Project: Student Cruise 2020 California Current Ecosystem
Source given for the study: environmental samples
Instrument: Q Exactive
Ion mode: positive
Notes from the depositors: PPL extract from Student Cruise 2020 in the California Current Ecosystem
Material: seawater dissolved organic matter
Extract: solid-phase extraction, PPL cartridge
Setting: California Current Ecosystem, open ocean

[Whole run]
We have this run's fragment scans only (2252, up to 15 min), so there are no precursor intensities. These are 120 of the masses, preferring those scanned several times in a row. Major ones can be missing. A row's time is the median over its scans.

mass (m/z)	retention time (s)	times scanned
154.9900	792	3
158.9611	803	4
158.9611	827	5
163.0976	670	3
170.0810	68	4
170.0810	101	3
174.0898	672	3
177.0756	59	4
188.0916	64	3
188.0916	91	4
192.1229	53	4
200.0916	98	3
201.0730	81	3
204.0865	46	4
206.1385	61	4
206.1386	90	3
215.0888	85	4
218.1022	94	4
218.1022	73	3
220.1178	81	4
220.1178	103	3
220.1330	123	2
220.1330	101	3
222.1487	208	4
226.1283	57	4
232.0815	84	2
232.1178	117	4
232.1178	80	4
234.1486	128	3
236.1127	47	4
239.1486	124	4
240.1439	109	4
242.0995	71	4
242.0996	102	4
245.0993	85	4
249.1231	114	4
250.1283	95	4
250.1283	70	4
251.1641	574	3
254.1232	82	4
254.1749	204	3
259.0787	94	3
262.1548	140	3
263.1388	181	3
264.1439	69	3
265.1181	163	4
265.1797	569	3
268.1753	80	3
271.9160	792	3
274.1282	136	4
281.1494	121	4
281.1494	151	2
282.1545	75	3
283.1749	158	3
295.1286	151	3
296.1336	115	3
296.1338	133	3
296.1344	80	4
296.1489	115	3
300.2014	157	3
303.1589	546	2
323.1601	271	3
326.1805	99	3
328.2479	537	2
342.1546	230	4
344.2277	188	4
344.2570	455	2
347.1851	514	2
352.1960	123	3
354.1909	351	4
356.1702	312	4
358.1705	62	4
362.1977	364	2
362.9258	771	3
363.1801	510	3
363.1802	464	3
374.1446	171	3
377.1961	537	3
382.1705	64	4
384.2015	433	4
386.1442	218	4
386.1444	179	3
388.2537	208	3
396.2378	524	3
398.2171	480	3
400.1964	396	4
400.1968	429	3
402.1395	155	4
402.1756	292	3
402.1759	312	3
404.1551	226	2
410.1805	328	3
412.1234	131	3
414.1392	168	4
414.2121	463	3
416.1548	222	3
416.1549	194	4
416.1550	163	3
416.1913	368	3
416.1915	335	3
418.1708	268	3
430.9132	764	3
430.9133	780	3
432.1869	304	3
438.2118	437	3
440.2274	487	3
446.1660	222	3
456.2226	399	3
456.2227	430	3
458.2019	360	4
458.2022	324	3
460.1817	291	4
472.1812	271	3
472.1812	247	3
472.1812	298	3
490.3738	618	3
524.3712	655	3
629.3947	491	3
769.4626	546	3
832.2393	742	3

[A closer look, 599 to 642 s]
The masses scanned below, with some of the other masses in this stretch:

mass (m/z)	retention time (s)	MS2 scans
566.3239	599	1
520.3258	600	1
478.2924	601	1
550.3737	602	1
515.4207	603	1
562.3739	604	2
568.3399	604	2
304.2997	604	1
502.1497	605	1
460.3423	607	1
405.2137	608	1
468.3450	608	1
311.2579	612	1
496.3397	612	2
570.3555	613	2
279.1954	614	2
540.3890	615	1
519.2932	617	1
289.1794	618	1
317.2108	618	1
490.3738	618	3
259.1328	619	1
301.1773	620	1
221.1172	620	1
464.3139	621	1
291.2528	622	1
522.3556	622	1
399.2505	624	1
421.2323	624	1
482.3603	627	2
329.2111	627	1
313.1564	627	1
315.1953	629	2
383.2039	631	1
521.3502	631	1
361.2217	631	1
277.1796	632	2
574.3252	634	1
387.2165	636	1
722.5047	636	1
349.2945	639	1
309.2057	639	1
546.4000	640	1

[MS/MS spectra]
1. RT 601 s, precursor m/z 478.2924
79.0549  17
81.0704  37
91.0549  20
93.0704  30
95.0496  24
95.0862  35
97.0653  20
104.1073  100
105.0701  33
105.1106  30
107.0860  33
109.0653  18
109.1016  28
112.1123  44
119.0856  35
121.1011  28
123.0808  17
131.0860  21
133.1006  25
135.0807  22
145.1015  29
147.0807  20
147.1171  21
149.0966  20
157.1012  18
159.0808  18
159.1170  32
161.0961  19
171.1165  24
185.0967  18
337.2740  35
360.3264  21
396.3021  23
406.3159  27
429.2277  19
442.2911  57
LPE 18:2, C23H44NO7P, [M+H]+; lysophosphatidylethanolamine by its class-specific fragments.
Peak formulas, by exact mass: 79.0549 C6H7+; 81.0704 C6H9+; 91.0549 C7H7+; 93.0704 C7H9+; 95.0496 C6H7O+; 95.0862 C7H11+; 97.0653 C6H9O+; 105.0701 C8H9+; 107.0860 C8H11+; 109.0653 C7H9O+; 109.1016 C8H13+; 112.1123 C7H14N+; 119.0856 C9H11+; 121.1011 C9H13+; 123.0808 C8H11O+; 131.0860 C10H11+; 133.1006 C10H13+; 135.0807 C9H11O+; 145.1015 C11H13+; 147.0807 C10H11O+; 147.1171 C11H15+; 149.0966 C10H13O+; 157.1012 C12H13+; 159.0808 C11H11O+; 159.1170 C12H15+; 161.0961 C11H13O+; 171.1165 C13H15+; 185.0967 C13H13O+; 337.2740 C21H37O3+

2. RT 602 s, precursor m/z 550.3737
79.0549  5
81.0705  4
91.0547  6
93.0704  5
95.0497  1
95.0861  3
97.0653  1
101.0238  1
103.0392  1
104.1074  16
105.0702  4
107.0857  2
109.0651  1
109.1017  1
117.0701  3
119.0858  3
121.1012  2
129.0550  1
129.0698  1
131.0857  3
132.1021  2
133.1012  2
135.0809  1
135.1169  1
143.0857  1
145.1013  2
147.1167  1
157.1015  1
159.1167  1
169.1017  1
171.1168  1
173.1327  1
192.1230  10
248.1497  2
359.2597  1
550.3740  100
Best ion formula, uncertain: C31H52NO7+.
Peak formulas, by exact mass: 79.0549 C6H7+; 81.0705 C6H9+; 91.0547 C7H7+; 93.0704 C7H9+; 95.0497 C6H7O+; 95.0861 C7H11+; 97.0653 C6H9O+; 103.0392 C4H7O3+; 104.1074 C5H14NO+; 105.0702 C8H9+; 107.0857 C8H11+; 109.1017 C8H13+; 117.0701 C9H9+; 119.0858 C9H11+; 121.1012 C9H13+; 129.0550 C6H9O3+; 129.0698 C10H9+; 131.0857 C10H11+; 132.1021 C6H14NO2+; 133.1012 C10H13+; 135.0809 C9H11O+; 143.0857 C11H11+; 145.1013 C11H13+; 147.1167 C11H15+; 157.1015 C12H13+; 159.1167 C12H15+; 169.1017 C13H13+; 192.1230 C8H18NO4+; 248.1497 C11H22NO5+; 550.3740 C31H52NO7+ precursor

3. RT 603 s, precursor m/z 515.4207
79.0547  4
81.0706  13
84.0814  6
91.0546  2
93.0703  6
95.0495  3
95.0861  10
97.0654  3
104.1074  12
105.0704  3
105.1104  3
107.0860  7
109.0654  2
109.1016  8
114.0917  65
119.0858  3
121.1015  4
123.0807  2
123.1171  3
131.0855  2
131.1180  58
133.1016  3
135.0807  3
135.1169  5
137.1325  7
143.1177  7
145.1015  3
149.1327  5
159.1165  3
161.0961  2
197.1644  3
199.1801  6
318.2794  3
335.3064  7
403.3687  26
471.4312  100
Likely formula C32H54N2O3 ([M+H]+, ion C32H55N2O3+). Class: Prenol lipids.
Peak formulas, by exact mass: 79.0547 C6H7+; 81.0706 C6H9+; 84.0814 C5H10N+; 93.0703 C7H9+; 95.0861 C7H11+; 104.1074 C5H14NO+; 107.0860 C8H11+; 109.1016 C8H13+; 114.0917 C6H12NO+; 121.1015 C9H13+; 131.1180 C6H15N2O+; 135.1169 C10H15+; 137.1325 C10H17+; 143.1177 C7H15N2O+; 149.1327 C11H17+; 199.1801 C11H23N2O+; 335.3064 C21H39N2O+; 403.3687 C26H47N2O+; 471.4312 C31H55N2O+ (CO2 lost)

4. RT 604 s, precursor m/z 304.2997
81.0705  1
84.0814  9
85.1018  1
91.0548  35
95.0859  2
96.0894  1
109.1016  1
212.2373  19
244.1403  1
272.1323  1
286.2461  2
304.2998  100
Composition C21H38N+; not identified further. Class: Benzene and substituted derivatives.
Peak formulas, by exact mass: 84.0814 C5H10N+; 91.0548 C7H7+; 95.0859 C7H11+; 212.2373 C14H30N+ (C7H8 lost); 304.2998 C21H38N+ precursor

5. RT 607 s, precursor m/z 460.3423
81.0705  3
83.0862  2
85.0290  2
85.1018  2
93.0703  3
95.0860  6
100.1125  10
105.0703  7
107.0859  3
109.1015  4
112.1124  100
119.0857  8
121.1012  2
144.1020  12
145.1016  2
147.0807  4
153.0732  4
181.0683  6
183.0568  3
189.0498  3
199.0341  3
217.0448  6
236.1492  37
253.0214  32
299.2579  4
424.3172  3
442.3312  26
Composition C28H46NO4+; not identified further.
Peak formulas, by exact mass: 95.0860 C7H11+; 100.1125 C6H14N+; 105.0703 C8H9+; 112.1124 C7H14N+; 119.0857 C9H11+; 144.1020 C7H14NO2+

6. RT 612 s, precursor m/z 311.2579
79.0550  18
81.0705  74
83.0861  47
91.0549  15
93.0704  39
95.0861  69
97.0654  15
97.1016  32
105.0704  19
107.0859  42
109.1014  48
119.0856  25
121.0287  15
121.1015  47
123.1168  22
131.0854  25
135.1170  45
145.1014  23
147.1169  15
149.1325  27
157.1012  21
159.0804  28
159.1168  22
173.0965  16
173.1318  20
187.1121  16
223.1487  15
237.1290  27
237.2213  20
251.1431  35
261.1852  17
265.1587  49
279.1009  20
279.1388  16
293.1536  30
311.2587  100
Composition C19H35O3+; not identified further.
Peak formulas, by exact mass: 79.0550 C6H7+; 81.0705 C6H9+; 83.0861 C6H11+; 91.0549 C7H7+; 93.0704 C7H9+; 95.0861 C7H11+; 97.0654 C6H9O+; 97.1016 C7H13+; 105.0704 C8H9+; 107.0859 C8H11+; 109.1014 C8H13+; 119.0856 C9H11+; 121.1015 C9H13+; 123.1168 C9H15+; 131.0854 C10H11+; 135.1170 C10H15+; 145.1014 C11H13+; 147.1169 C11H15+; 149.1325 C11H17+; 157.1012 C12H13+; 159.1168 C12H15+; 237.2213 C16H29O+ (C3H6O2 lost); 311.2587 C19H35O3+ precursor
Chance of each structure for C19H34O3 [M+H]+: S-Methoprene, COC(C)(C)CCCC(C)CC=CC(C)=CC(=O)OC(C)C: 0.16; something else: 0.84

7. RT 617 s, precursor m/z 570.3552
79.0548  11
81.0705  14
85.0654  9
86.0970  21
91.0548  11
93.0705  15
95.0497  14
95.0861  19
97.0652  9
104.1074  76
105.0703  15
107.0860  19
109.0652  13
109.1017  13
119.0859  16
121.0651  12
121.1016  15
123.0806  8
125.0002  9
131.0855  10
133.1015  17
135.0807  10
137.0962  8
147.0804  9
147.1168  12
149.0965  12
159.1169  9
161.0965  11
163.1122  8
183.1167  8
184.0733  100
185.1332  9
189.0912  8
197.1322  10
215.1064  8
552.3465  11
LPC 22:5, C30H52NO7P, [M+H]+; lysophosphatidylcholine by its class-specific fragments.
Peak formulas, by exact mass: 79.0548 C6H7+; 81.0705 C6H9+; 85.0654 C5H9O+; 86.0970 C5H12N+; 91.0548 C7H7+; 93.0705 C7H9+; 95.0497 C6H7O+; 95.0861 C7H11+; 97.0652 C6H9O+; 104.1074 C5H14NO+; 105.0703 C8H9+; 107.0860 C8H11+; 109.0652 C7H9O+; 109.1017 C8H13+; 119.0859 C9H11+; 121.0651 C8H9O+; 121.1016 C9H13+; 123.0806 C8H11O+; 125.0002 C2H6O4P+; 131.0855 C10H11+; 133.1015 C10H13+; 135.0807 C9H11O+; 137.0962 C9H13O+; 147.0804 C10H11O+; 147.1168 C11H15+; 149.0965 C10H13O+; 159.1169 C12H15+; 161.0965 C11H13O+; 163.1122 C11H15O+; 183.1167 C14H15+; 184.0733 C5H15NO4P+; 185.1332 C14H17+; 189.0912 C12H13O2+; 197.1322 C15H17+; 215.1064 C14H15O2+; 552.3465 C30H51NO6P+ (H2O lost)

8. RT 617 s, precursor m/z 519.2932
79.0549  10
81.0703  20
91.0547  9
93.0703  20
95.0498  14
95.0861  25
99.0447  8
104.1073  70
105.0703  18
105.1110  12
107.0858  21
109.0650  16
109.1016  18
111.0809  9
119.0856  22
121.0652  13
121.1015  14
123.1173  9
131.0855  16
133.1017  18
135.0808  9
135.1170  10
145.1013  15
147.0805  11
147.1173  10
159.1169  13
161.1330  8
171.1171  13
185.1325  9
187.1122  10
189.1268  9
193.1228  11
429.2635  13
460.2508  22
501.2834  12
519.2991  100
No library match. Formula: undetermined. Losses from the precursor: H2O to 501.2834. Low-mass fragments fit 171.1171 C13H15+, 161.1330 C12H17+, 159.1169 C12H15+, 147.1173 C11H15+, 147.0805 C10H11O+, 145.1013 C11H13+, 135.1170 C10H15+, 135.0808 C9H11O+, 133.1017 C10H13+, 131.0855 C10H11+, 123.1173 C9H15+, 121.1015 C9H13+, 121.0652 C8H9O+, 119.0856 C9H11+, 111.0809 C7H11O+, 109.1016 C8H13+, 109.0650 C7H9O+, 107.0858 C8H11+, 105.0703 C8H9+, 104.1073 C5H14NO+, 99.0447 C5H7O2+, 95.0861 C7H11+, 95.0498 C6H7O+, 93.0703 C7H9+, 91.0547 C7H7+, 81.0703 C6H9+, 79.0549 C6H7+. Possible markers: 104.1073 (choline).

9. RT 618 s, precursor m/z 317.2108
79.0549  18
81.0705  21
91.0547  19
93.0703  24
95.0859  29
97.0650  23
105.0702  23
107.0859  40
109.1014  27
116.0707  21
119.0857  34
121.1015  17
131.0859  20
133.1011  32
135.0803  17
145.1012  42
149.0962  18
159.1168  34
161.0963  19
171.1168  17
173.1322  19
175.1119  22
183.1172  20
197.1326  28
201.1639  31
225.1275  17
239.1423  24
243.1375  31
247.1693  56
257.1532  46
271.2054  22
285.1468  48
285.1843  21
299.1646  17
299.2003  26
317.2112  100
Composition C20H29O3+; not identified further.
Peak formulas, by exact mass: 79.0549 C6H7+; 81.0705 C6H9+; 91.0547 C7H7+; 93.0703 C7H9+; 95.0859 C7H11+; 97.0650 C6H9O+; 105.0702 C8H9+; 107.0859 C8H11+; 109.1014 C8H13+; 119.0857 C9H11+; 121.1015 C9H13+; 131.0859 C10H11+; 133.1011 C10H13+; 135.0803 C9H11O+; 145.1012 C11H13+; 149.0962 C10H13O+; 159.1168 C12H15+; 161.0963 C11H13O+; 171.1168 C13H15+; 173.1322 C13H17+; 175.1119 C12H15O+; 183.1172 C14H15+; 197.1326 C15H17+; 201.1639 C15H21+; 247.1693 C16H23O2+ (C4H6O lost); 271.2054 C19H27O+ (CH2O2 lost); 317.2112 C20H29O3+ precursor

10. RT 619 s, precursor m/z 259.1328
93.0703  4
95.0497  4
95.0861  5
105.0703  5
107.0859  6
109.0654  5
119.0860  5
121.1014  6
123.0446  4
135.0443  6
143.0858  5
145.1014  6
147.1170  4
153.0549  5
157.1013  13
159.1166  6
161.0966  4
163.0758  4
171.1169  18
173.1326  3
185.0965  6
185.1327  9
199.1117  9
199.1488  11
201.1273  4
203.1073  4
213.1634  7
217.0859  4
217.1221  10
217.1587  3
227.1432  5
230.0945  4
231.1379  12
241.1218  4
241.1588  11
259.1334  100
Composition C16H19O3+; not identified further.
Peak formulas, by exact mass: 93.0703 C7H9+; 95.0497 C6H7O+; 95.0861 C7H11+; 105.0703 C8H9+; 107.0859 C8H11+; 109.0654 C7H9O+; 119.0860 C9H11+; 121.1014 C9H13+; 123.0446 C7H7O2+; 135.0443 C8H7O2+; 143.0858 C11H11+; 145.1014 C11H13+; 147.1170 C11H15+; 153.0549 C8H9O3+; 157.1013 C12H13+; 159.1166 C12H15+; 161.0966 C11H13O+ (C5H6O2 lost); 163.0758 C10H11O2+ (C6H8O lost); 171.1169 C13H15+ (C3H4O3 lost); 173.1326 C13H17+ (C3H2O3 lost); 185.0965 C13H13O+ (C3H6O2 lost); 185.1327 C14H17+ (C2H2O3 lost); 199.1117 C14H15O+ (C2H4O2 lost); 201.1273 C14H17O+ (C2H2O2 lost); 203.1073 C13H15O2+ (C3H4O lost); 217.0859 C13H13O3+ (C3H6 lost); 217.1221 C14H17O2+ (C2H2O lost); 230.0945 C14H14O3+•; 231.1379 C15H19O2+ (CO lost); 259.1334 C16H19O3+ precursor

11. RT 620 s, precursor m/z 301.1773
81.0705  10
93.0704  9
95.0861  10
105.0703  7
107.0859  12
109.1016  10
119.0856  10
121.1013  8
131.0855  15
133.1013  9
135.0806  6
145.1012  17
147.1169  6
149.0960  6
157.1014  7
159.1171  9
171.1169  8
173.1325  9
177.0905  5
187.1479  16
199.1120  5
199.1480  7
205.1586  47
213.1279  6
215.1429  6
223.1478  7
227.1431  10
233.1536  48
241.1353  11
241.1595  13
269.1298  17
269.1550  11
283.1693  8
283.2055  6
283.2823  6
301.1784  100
Likely formula C17H26O3 ([M+Na]+, ion C17H26NaO3+).
Peak formulas, by exact mass: 81.0705 C6H9+; 93.0704 C7H9+; 95.0861 C7H11+; 105.0703 C8H9+; 107.0859 C8H11+; 109.1016 C8H13+; 119.0856 C9H11+; 121.1013 C9H13+; 131.0855 C10H11+; 133.1013 C10H13+; 135.0806 C9H11O+; 145.1012 C11H13+; 147.1169 C11H15+; 149.0960 C10H13O+; 157.1014 C12H13+; 159.1171 C12H15+; 171.1169 C13H15+; 173.1325 C13H17+; 177.0905 C11H13O2+; 187.1479 C14H19+; 199.1120 C14H15O+; 199.1480 C15H19+; 205.1586 C14H21O+ (C3H5NaO2 lost); 213.1279 C15H17O+; 215.1429 C15H19O+; 223.1478 C17H19+; 227.1431 C16H19O+; 233.1536 C15H21O2+ (C2H5NaO lost); 241.1595 C17H21O+; 301.1784 C17H26NaO3+ precursor

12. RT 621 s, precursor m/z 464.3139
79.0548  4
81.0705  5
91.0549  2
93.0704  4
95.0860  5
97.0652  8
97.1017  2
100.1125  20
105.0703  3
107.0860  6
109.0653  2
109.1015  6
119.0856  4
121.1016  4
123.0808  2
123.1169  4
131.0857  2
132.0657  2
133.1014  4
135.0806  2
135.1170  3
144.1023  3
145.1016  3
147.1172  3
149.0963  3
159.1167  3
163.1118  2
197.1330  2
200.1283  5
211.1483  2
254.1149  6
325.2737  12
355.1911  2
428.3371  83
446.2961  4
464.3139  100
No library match. Formula: undetermined. Low-mass fragments fit 109.1015 C8H13+, 107.0860 C8H11+, 100.1125 C6H14N+, 97.0652 C6H9O+, 95.0860 C7H11+, 93.0704 C7H9+, 81.0705 C6H9+.

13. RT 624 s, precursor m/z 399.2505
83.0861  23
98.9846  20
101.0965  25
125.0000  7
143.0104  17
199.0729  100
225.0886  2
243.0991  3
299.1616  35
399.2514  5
Best structure, with high confidence: Tri(butoxyethyl)phosphate, CCCCOCCOP(=O)(OCCOCCCC)OCCOCCCC (C18H39O7P, [M+H]+). Class: Organic phosphoric acids and derivatives.
Peak formulas, by exact mass: 83.0861 C6H11+; 98.9846 H4O4P+; 101.0965 C6H13O+ (*CCOCCCC); 125.0000 C2H6O4P+; 143.0104 C2H8O5P+; 199.0729 C6H16O5P+; 399.2514 C18H40O7P+ precursor
Chance of each structure for C18H39O7P [M+H]+: Tri(butoxyethyl)phosphate, CCCCOCCOP(=O)(OCCOCCCC)OCCOCCCC: 0.90; something else: 0.10

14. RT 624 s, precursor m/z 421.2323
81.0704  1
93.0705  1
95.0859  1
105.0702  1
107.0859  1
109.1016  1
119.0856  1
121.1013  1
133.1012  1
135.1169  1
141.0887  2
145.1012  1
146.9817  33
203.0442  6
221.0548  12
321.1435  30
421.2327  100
Comes out with scan 13, and the two masses fit one molecule, C18H39O7P, as [M+H]+ there and [M+Na]+ here. That would make the ion C18H39NaO7P+.
Peak formulas, by exact mass: 95.0859 C7H11+; 141.0887 C6H14NaO2+; 146.9817 C2H5NaO4P+; 203.0442 C6H13NaO4P+; 221.0548 C6H15NaO5P+; 421.2327 C18H39NaO7P+ precursor
Chance of each structure for C18H39O7P [M+Na]+: Tri(butoxyethyl)phosphate, CCCCOCCOP(=O)(OCCOCCCC)OCCOCCCC: 0.17; something else: 0.83

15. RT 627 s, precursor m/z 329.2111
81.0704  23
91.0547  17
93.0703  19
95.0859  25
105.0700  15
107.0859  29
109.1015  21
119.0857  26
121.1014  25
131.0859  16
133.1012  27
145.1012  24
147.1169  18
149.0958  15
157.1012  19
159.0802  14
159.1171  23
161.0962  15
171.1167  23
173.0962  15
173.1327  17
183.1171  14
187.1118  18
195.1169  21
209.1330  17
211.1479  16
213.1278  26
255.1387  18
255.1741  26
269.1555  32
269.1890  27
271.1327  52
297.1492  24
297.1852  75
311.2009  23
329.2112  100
Composition C21H29O3+; not identified further.
Peak formulas, by exact mass: 81.0704 C6H9+; 91.0547 C7H7+; 93.0703 C7H9+; 95.0859 C7H11+; 105.0700 C8H9+; 107.0859 C8H11+; 109.1015 C8H13+; 119.0857 C9H11+; 121.1014 C9H13+; 131.0859 C10H11+; 133.1012 C10H13+; 145.1012 C11H13+; 147.1169 C11H15+; 149.0958 C10H13O+; 157.1012 C12H13+; 159.0802 C11H11O+; 159.1171 C12H15+; 161.0962 C11H13O+; 171.1167 C13H15+; 173.0962 C12H13O+; 173.1327 C13H17+; 183.1171 C14H15+; 187.1118 C13H15O+; 195.1169 C15H15+; 209.1330 C16H17+; 211.1479 C16H19+; 213.1278 C15H17O+; 255.1387 C17H19O2+ (C4H10O lost); 255.1741 C18H23O+ (C3H6O2 lost); 271.1327 C17H19O3+ (C4H10 lost); 297.1852 C20H25O2+ (CH4O lost); 311.2009 C21H27O2+ (H2O lost); 329.2112 C21H29O3+ precursor

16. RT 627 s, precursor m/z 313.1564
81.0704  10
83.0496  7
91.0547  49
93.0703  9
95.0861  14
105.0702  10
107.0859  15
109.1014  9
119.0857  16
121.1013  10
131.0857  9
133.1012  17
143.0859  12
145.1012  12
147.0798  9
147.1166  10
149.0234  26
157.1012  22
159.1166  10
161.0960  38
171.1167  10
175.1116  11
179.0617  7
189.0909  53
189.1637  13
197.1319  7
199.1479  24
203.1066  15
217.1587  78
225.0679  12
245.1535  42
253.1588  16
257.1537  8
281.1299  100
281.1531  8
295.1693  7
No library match. Formula: undetermined. Low-mass fragments fit 161.0960 C11H13O+, 157.1012 C12H13+, 149.0234 C8H5O3+, 145.1012 C11H13+, 143.0859 C11H11+, 133.1012 C10H13+, 131.0857 C10H11+, 121.1013 C9H13+, 119.0857 C9H11+, 109.1014 C8H13+, 107.0859 C8H11+, 105.0702 C8H9+, 95.0861 C7H11+, 93.0703 C7H9+, 91.0547 C7H7+, 83.0496 C5H7O+, 81.0704 C6H9+. Possible markers: 149.0234 (phthalate), 91.0547 (benzyl or tropylium).

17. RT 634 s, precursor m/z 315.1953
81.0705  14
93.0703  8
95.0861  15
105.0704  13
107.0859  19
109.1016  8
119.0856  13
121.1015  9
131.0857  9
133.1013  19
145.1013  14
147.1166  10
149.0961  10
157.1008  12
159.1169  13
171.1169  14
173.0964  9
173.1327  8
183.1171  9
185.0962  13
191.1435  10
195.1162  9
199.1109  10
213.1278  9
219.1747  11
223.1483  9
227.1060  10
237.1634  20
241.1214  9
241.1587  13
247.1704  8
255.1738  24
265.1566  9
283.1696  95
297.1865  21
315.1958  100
Composition C20H27O3+; not identified further.
Peak formulas, by exact mass: 81.0705 C6H9+; 93.0703 C7H9+; 95.0861 C7H11+; 105.0704 C8H9+; 107.0859 C8H11+; 109.1016 C8H13+; 119.0856 C9H11+; 121.1015 C9H13+; 131.0857 C10H11+; 133.1013 C10H13+; 145.1013 C11H13+; 147.1166 C11H15+; 149.0961 C10H13O+; 157.1008 C12H13+; 159.1169 C12H15+; 171.1169 C13H15+; 173.0964 C12H13O+; 173.1327 C13H17+; 183.1171 C14H15+; 185.0962 C13H13O+; 191.1435 C13H19O+; 213.1278 C15H17O+; 219.1747 C15H23O+ (C5H4O2 lost); 223.1483 C17H19+ (C3H8O3 lost); 241.1587 C17H21O+ (C3H6O2 lost); 247.1704 C16H23O2+ (C4H4O lost); 283.1696 C19H23O2+ (CH4O lost); 297.1865 C20H25O2+ (H2O lost); 315.1958 C20H27O3+ precursor

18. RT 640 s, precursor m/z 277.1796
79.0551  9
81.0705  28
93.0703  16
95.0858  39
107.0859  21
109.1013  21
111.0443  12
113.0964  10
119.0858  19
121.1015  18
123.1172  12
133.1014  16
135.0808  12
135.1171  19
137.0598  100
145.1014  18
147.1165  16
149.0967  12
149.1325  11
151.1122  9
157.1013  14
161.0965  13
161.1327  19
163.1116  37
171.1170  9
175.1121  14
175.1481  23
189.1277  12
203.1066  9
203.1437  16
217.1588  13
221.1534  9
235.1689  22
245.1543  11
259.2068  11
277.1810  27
Composition C17H25O3+; not identified further.
Peak formulas, by exact mass: 79.0551 C6H7+; 81.0705 C6H9+; 93.0703 C7H9+; 95.0858 C7H11+; 107.0859 C8H11+; 109.1013 C8H13+; 111.0443 C6H7O2+; 113.0964 C7H13O+; 119.0858 C9H11+; 121.1015 C9H13+; 123.1172 C9H15+; 133.1014 C10H13+; 135.0808 C9H11O+; 135.1171 C10H15+; 137.0598 C8H9O2+; 145.1014 C11H13+; 147.1165 C11H15+; 149.0967 C10H13O+; 149.1325 C11H17+; 151.1122 C10H15O+; 157.1013 C12H13+; 161.0965 C11H13O+; 161.1327 C12H17+; 163.1116 C11H15O+; 171.1170 C13H15+; 175.1121 C12H15O+; 175.1481 C13H19+; 189.1277 C13H17O+ (C4H8O2 lost); 203.1066 C13H15O2+ (C4H10O lost); 203.1437 C14H19O+ (C3H6O2 lost); 217.1588 C15H21O+ (C2H4O2 lost); 221.1534 C14H21O2+ (C3H4O lost); 235.1689 C15H23O2+ (C2H2O lost); 245.1543 C16H21O2+ (CH4O lost); 277.1810 C17H25O3+ precursor

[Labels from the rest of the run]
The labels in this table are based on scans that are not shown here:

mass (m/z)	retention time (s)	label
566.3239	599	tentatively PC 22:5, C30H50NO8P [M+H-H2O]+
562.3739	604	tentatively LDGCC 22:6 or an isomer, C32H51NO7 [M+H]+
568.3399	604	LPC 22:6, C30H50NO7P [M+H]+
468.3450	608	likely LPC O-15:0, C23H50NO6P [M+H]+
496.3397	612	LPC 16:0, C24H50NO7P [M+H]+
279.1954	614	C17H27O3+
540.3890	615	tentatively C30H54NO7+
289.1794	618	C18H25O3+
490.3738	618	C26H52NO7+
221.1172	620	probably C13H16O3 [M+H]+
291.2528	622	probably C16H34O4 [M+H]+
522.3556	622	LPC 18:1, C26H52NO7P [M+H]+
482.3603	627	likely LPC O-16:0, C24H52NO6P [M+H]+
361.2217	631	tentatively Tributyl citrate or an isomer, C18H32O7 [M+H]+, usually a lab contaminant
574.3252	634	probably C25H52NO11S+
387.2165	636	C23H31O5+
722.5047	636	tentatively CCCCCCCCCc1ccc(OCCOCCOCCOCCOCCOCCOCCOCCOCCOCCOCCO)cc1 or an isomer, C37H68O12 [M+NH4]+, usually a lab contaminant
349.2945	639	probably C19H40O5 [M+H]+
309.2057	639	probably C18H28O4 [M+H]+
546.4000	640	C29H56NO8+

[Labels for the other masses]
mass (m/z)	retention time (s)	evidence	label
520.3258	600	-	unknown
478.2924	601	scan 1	LPE 18:2, C23H44NO7P [M+H]+
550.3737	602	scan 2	tentatively C31H52NO7+
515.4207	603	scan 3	probably C32H54N2O3 [M+H]+
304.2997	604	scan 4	C21H38N+
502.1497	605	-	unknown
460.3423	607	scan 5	C28H46NO4+
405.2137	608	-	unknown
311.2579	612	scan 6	C19H35O3+
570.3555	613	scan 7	LPC 22:5, C30H52NO7P [M+H]+
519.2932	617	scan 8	unknown
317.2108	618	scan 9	C20H29O3+
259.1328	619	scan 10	C16H19O3+
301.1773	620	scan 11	probably C17H26O3 [M+Na]+
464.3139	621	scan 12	unknown
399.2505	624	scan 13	Tri(butoxyethyl)phosphate, C18H39O7P [M+H]+, usually a lab contaminant
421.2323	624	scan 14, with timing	probably [M+Na]+ of the molecule that gives 399.2505 (Tri(butoxyethyl)phosphate), usually a lab contaminant
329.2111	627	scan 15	C21H29O3+
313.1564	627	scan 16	unknown
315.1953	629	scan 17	C20H27O3+
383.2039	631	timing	probably [M+Na]+ of the molecule that gives 361.2217 (tentatively Tributyl citrate or an isomer), usually a lab contaminant
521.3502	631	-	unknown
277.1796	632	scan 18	C17H25O3+

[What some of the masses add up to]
- At 624 s, 2 masses probably come from one molecule, Tri(butoxyethyl)phosphate (C18H39O7P), usually a lab contaminant: 399.2505 [M+H]+ and 421.2323 [M+Na]+.
- At 631 s, 2 masses probably come from one molecule, tentatively Tributyl citrate or an isomer (C18H32O7), usually a lab contaminant: 361.2217 [M+H]+ and 383.2039 [M+Na]+.